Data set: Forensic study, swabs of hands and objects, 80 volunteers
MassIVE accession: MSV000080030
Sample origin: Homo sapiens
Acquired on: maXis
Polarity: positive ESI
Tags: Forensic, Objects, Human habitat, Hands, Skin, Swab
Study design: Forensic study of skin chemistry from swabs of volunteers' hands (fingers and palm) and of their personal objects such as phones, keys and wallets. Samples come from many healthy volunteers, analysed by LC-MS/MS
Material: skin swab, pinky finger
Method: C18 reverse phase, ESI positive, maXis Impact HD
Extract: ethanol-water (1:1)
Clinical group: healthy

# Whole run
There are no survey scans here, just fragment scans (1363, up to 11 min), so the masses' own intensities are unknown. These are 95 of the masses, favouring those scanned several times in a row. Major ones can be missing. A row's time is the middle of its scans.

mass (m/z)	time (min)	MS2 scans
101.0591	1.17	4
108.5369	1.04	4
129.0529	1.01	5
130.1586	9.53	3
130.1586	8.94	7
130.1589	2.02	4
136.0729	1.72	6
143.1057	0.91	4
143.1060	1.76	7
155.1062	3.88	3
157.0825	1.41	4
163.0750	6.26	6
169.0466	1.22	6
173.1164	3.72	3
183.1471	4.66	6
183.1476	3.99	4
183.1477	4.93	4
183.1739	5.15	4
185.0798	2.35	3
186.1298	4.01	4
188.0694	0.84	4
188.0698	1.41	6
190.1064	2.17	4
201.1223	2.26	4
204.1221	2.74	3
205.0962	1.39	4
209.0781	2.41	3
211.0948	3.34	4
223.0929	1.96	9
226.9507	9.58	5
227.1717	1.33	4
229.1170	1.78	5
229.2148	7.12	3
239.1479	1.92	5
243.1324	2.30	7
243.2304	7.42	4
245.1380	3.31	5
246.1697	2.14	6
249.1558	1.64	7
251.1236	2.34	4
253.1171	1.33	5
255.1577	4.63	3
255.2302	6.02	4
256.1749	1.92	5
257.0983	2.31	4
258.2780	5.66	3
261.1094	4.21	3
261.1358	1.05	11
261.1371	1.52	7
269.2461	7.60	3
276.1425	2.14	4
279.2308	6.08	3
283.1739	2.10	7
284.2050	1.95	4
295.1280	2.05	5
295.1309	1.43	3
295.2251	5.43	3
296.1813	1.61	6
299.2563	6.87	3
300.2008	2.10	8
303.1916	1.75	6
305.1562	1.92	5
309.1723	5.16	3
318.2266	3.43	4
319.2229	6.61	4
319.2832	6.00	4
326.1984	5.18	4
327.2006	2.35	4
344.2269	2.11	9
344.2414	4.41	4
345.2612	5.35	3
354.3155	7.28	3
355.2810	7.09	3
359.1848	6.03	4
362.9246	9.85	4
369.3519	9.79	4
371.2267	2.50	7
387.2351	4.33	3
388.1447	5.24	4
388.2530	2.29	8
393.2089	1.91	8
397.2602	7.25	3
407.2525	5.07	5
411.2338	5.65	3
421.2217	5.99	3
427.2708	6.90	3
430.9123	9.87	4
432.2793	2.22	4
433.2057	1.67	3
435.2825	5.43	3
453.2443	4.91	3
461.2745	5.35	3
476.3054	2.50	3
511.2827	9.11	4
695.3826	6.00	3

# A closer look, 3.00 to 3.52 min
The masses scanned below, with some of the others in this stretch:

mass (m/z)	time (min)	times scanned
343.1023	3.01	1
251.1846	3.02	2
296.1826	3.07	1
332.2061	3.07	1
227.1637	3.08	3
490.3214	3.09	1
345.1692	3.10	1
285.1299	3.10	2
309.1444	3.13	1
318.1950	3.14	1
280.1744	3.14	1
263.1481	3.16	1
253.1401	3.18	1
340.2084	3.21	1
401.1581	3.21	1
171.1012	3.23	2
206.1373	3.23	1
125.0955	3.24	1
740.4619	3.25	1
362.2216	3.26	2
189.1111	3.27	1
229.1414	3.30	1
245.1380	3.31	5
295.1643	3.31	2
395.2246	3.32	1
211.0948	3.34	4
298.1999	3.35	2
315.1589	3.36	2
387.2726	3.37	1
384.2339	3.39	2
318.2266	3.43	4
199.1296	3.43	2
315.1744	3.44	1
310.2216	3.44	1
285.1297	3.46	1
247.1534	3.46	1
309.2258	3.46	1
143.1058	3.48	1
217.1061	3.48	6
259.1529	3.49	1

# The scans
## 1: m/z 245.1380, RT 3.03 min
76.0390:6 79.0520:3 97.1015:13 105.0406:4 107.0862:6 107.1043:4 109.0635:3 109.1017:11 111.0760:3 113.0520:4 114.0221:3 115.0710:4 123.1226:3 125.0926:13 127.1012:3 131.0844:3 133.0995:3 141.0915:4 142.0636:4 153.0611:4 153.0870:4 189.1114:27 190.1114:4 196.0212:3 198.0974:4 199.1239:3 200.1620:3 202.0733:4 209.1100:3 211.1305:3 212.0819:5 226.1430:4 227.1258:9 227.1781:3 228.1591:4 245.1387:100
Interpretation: Ion formula probably C12H21O5+.

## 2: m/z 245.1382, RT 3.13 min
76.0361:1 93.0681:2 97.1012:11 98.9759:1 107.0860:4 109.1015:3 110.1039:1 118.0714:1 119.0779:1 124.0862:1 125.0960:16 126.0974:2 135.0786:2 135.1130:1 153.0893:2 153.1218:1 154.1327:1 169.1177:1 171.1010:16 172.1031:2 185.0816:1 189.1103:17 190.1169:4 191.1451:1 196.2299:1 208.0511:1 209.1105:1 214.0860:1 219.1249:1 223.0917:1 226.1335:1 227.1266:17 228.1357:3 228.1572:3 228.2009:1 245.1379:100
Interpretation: Ion formula C12H21O5+; adduct and structure open. Confidence 0.96.
Fragment ions:
245.1379 C12H21O5+ precursor
227.1266 C12H19O4+
189.1103 C9H17O4+
185.0816 C9H13O4+
171.1010 C9H15O3+
125.0960 C8H13O+
109.1015 C8H13+
107.0860 C8H11+
97.1012 C7H13+

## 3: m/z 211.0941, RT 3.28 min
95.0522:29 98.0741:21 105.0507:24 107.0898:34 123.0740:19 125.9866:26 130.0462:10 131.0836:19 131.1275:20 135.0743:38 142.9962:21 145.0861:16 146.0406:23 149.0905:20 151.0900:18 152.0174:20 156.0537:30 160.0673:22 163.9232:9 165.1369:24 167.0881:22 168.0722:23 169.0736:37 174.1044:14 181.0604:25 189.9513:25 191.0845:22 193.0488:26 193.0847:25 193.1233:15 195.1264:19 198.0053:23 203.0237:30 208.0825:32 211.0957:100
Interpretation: Losses from the precursor: H2O to 193.0847, HPO3 to 131.1275. Small ions: 145.0861 C7H13O3+.

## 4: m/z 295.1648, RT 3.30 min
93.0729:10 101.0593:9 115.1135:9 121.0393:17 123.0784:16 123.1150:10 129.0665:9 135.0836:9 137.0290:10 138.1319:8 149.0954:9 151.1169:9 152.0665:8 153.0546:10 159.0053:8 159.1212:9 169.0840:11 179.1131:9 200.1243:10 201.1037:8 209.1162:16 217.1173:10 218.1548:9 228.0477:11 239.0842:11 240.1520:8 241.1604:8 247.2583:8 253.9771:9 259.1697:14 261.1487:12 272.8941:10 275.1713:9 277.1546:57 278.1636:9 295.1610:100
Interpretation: Losses from the precursor: H2O to 277.1546, C6H6 to 217.1173. Ranked ion formulas (unconfirmed): C15H23N2O4+ 0.54. Top candidate: [M+H]+ of C15H22N2O4. If C15H23N2O4+: assigned ions: 277.1546 C15H21N2O3+, 218.1548 C14H20NO+, 217.1173 C9H17N2O4+, 209.1162 C12H17O3+, 153.0546 C8H9O3+, 149.0954 C10H13O+, 129.0665 C5H9N2O2+, 121.0393 C6H5N2O+, 101.0593 C5H9O2+.

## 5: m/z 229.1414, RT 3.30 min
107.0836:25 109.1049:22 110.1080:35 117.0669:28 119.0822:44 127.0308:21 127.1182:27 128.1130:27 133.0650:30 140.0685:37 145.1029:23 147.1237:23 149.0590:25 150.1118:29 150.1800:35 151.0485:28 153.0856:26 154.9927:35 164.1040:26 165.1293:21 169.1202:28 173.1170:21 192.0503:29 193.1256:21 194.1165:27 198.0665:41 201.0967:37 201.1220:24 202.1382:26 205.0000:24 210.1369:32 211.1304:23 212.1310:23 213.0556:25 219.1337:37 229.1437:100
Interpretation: Ion formula probably C12H21O4+. The call may need more than this one scan. Some main peaks are unassigned, so the spectrum may be mixed.

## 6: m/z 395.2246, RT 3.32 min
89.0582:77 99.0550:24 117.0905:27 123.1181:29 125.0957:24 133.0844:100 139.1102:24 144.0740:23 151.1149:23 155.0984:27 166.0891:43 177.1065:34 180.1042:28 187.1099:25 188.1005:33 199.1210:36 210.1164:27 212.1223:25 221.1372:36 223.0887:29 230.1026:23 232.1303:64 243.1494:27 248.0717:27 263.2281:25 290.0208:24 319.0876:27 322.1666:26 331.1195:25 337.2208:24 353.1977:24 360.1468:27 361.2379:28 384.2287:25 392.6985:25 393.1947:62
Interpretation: Losses from the precursor: H2S to 361.2379. Small ions: 99.0550 C4H7N2O+.

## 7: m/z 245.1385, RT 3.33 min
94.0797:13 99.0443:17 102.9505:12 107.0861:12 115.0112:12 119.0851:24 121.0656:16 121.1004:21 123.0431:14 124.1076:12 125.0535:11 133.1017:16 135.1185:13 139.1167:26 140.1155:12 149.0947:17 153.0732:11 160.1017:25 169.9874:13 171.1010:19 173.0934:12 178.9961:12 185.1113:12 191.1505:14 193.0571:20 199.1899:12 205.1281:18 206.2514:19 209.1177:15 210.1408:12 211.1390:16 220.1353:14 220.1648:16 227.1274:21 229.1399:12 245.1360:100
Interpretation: Ion formula probably C12H21O5+. A better scan would help confirm this. Some main peaks are unassigned, so the spectrum may be mixed.

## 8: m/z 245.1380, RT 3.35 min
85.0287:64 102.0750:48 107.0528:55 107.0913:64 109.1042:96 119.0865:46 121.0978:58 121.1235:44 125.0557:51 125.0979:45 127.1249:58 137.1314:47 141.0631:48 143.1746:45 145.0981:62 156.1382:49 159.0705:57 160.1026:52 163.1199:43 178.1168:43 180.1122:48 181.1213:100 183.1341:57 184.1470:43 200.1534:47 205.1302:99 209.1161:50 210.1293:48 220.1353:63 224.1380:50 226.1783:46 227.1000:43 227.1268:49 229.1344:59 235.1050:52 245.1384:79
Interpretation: Ion formula probably C12H21O5+. Some main peaks are unassigned, so the spectrum may be mixed.

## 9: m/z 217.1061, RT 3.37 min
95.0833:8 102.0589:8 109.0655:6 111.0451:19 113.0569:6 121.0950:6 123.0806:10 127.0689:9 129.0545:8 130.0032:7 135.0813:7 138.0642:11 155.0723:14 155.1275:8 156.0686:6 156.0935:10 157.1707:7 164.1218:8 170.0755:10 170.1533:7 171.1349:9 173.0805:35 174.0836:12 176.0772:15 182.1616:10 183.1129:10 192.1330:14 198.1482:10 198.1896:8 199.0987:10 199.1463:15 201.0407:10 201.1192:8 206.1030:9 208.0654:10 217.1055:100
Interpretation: Ion formula probably C10H17O5+.

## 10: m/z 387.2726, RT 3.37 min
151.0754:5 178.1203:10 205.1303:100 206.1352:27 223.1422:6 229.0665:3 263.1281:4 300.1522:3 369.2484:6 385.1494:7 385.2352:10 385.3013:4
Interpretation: Ion formula C20H36N4NaO2+; adduct and structure open. A better scan would help confirm this. Confidence 0.94.
Fragment ions:
205.1303 C10H18N2NaO+
178.1203 C9H17NNaO+
151.0754 C9H11O2+

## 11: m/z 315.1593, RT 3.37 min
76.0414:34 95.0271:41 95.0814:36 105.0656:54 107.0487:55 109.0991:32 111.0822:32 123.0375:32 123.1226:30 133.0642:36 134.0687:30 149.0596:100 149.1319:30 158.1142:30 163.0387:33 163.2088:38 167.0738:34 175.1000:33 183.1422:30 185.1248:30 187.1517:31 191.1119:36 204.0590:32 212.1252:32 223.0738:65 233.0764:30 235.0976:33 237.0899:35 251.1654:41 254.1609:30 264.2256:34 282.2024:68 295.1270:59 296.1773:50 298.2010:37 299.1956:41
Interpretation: Ion formula C19H23O4+; adduct and structure open. A better scan would help confirm this.

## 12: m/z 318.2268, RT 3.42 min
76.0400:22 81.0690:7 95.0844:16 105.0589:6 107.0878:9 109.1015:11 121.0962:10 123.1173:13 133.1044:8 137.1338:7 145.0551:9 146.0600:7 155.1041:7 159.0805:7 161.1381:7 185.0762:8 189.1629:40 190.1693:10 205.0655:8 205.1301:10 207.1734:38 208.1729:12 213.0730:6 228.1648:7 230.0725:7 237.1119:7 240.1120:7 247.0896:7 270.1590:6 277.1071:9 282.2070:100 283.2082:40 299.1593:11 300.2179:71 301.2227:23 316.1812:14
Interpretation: Ion C16H32NO5+, likely [M+H]+ of C16H31NO5; structure open. Confidence 0.92. Likely class: Carboxylic acids and derivatives.
Fragment ions:
300.2179 C16H30NO4+
282.2070 C16H28NO3+
207.1734 C14H23O+
189.1629 C14H21+
159.0805 C11H11O+
146.0600 C9H8NO+
123.1173 C9H15+
109.1015 C8H13+
95.0844 C7H11+
81.0690 C6H9+
76.0400 C2H6NO2+

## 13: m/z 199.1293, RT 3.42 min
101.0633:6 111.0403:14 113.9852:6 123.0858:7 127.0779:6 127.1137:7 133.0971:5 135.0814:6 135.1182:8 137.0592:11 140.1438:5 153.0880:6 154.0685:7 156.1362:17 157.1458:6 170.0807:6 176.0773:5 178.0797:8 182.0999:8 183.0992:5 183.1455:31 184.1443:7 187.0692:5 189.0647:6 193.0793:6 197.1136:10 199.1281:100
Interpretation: Losses from the precursor: C2H6O to 153.0880.

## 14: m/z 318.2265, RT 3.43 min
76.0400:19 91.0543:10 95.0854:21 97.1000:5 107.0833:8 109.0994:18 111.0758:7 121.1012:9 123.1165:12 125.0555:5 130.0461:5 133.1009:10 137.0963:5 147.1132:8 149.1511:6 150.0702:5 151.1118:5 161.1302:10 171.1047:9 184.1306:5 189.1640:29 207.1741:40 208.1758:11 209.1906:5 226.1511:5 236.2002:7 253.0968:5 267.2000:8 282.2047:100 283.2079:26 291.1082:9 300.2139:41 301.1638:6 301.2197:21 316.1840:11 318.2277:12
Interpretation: Ion C16H32NO5+, likely [M+H]+ of C16H31NO5; structure open. Confidence 0.93. Likely class: Carboxylic acids and derivatives.
Fragment ions:
318.2277 C16H32NO5+ precursor
300.2139 C16H30NO4+
282.2047 C16H28NO3+
236.2002 C15H26NO+
209.1906 C14H25O+
207.1741 C14H23O+
189.1640 C14H21+
151.1118 C10H15O+
137.0963 C9H13O+
133.1009 C10H13+
123.1165 C9H15+
121.1012 C9H13+
97.1000 C7H13+
95.0854 C7H11+
91.0543 C7H7+
76.0400 C2H6NO2+

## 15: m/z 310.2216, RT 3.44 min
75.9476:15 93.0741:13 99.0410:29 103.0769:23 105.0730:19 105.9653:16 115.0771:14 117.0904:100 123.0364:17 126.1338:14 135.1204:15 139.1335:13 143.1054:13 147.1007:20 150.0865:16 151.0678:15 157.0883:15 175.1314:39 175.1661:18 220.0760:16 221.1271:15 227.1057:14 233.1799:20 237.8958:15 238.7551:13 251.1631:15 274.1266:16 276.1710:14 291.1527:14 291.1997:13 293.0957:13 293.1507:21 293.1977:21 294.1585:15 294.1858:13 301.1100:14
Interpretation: Ion formula probably C14H32NO6+. A better scan would help confirm this. Some main peaks are unassigned, so the spectrum may be mixed.

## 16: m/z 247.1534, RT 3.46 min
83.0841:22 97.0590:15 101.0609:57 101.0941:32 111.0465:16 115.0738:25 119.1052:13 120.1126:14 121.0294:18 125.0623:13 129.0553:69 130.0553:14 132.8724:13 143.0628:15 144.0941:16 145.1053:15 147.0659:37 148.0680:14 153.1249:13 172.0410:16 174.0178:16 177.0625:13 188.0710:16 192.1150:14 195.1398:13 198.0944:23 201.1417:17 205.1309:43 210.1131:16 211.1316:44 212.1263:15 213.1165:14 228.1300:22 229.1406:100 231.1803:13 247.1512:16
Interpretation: Ion formula probably C12H23O5+. A better scan would help confirm this.

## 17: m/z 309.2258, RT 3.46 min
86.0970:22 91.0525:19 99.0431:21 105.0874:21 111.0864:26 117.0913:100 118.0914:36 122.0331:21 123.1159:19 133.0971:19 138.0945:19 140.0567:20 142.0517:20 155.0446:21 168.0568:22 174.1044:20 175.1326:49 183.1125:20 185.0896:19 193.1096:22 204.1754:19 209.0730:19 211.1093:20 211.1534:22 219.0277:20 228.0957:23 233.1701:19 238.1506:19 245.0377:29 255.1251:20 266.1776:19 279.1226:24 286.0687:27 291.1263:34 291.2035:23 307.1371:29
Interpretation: Small ions: 123.1159 C9H15+, 117.0913 C6H13O2+, 86.0970 C5H12N+. Possible markers: 86.0970 (leucine or isoleucine immonium).

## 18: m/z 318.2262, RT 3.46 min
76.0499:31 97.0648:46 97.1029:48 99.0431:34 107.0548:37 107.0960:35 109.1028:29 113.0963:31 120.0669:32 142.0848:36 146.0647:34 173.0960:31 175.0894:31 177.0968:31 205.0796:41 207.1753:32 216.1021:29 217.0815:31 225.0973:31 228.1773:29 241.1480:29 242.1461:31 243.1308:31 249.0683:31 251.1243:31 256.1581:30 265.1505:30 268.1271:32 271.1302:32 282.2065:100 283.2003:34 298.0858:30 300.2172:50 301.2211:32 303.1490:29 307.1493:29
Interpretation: Ion formula probably C16H32NO5+. Some main peaks are unassigned, so the spectrum may be mixed.

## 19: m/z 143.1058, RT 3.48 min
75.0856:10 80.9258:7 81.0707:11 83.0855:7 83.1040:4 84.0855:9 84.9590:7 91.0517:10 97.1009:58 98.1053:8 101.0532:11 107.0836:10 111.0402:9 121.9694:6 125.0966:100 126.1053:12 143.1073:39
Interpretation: Ion C8H15O2+, likely [M+H]+ of C8H14O2; structure open. A better scan would help confirm this. Confidence 0.91.
Candidates for C8H14O2 [M+H]+, with the chance of each:
0.09 gamma-Octanolactone, CCCCC1CCC(=O)O1
0.04 CCCC1CCCC(=O)O1
0.87 something else
Fragment ions:
143.1073 C8H15O2+ precursor
125.0966 C8H13O+
97.1009 C7H13+
83.0855 C6H11+
81.0707 C6H9+

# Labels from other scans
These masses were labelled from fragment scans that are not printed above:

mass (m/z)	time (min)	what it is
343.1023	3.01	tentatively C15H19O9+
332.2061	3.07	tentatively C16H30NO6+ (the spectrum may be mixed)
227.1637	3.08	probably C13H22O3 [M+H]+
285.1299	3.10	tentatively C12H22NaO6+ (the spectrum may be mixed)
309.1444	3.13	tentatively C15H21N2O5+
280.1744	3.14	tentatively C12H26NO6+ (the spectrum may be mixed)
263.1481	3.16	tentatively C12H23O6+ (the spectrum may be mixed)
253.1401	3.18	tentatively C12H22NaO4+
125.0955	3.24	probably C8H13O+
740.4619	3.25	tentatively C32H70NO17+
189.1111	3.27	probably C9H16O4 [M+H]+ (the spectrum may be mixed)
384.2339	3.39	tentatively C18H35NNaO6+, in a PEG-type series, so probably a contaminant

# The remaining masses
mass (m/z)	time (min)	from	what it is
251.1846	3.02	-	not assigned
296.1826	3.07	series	probably an ethoxylated polymer, one of a series with steps of C2H4O
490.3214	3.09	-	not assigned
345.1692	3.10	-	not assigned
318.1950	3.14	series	probably an ethoxylated polymer, one of a series with steps of C2H4O
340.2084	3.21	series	probably an ethoxylated polymer, one of a series with steps of C2H4O
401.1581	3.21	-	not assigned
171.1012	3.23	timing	probably [M+H-H2O]+ of the molecule that gives 189.1111 (C9H16O4)
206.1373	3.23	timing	probably [M+NH4]+ of the molecule that gives 189.1111 (C9H16O4)
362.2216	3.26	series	probably an ethoxylated polymer, one of a series with steps of C2H4O
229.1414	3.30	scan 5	tentatively C12H21O4+ (the spectrum may be mixed)
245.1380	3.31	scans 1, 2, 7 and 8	tentatively C12H21O5+
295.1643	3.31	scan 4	not assigned
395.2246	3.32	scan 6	not assigned
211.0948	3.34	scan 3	not assigned
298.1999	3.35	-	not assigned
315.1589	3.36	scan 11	probably C19H23O4+
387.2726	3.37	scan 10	probably C20H36N4NaO2+
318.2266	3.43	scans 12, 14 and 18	probably C16H31NO5 [M+H]+
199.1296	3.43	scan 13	not assigned
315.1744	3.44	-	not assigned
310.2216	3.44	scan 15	tentatively C14H32NO6+ (the spectrum may be mixed)
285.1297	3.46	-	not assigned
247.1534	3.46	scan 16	tentatively C12H23O5+
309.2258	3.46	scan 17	not assigned
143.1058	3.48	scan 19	probably C8H14O2 [M+H]+
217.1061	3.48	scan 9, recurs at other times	tentatively C10H17O5+ (perhaps background, or a peak's tail)
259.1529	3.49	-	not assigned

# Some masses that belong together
- At 3.27 min, 3 masses probably come from one molecule, C9H16O4: 189.1111 [M+H]+, 206.1373 [M+NH4]+ and 171.1012 [M+H-H2O]+.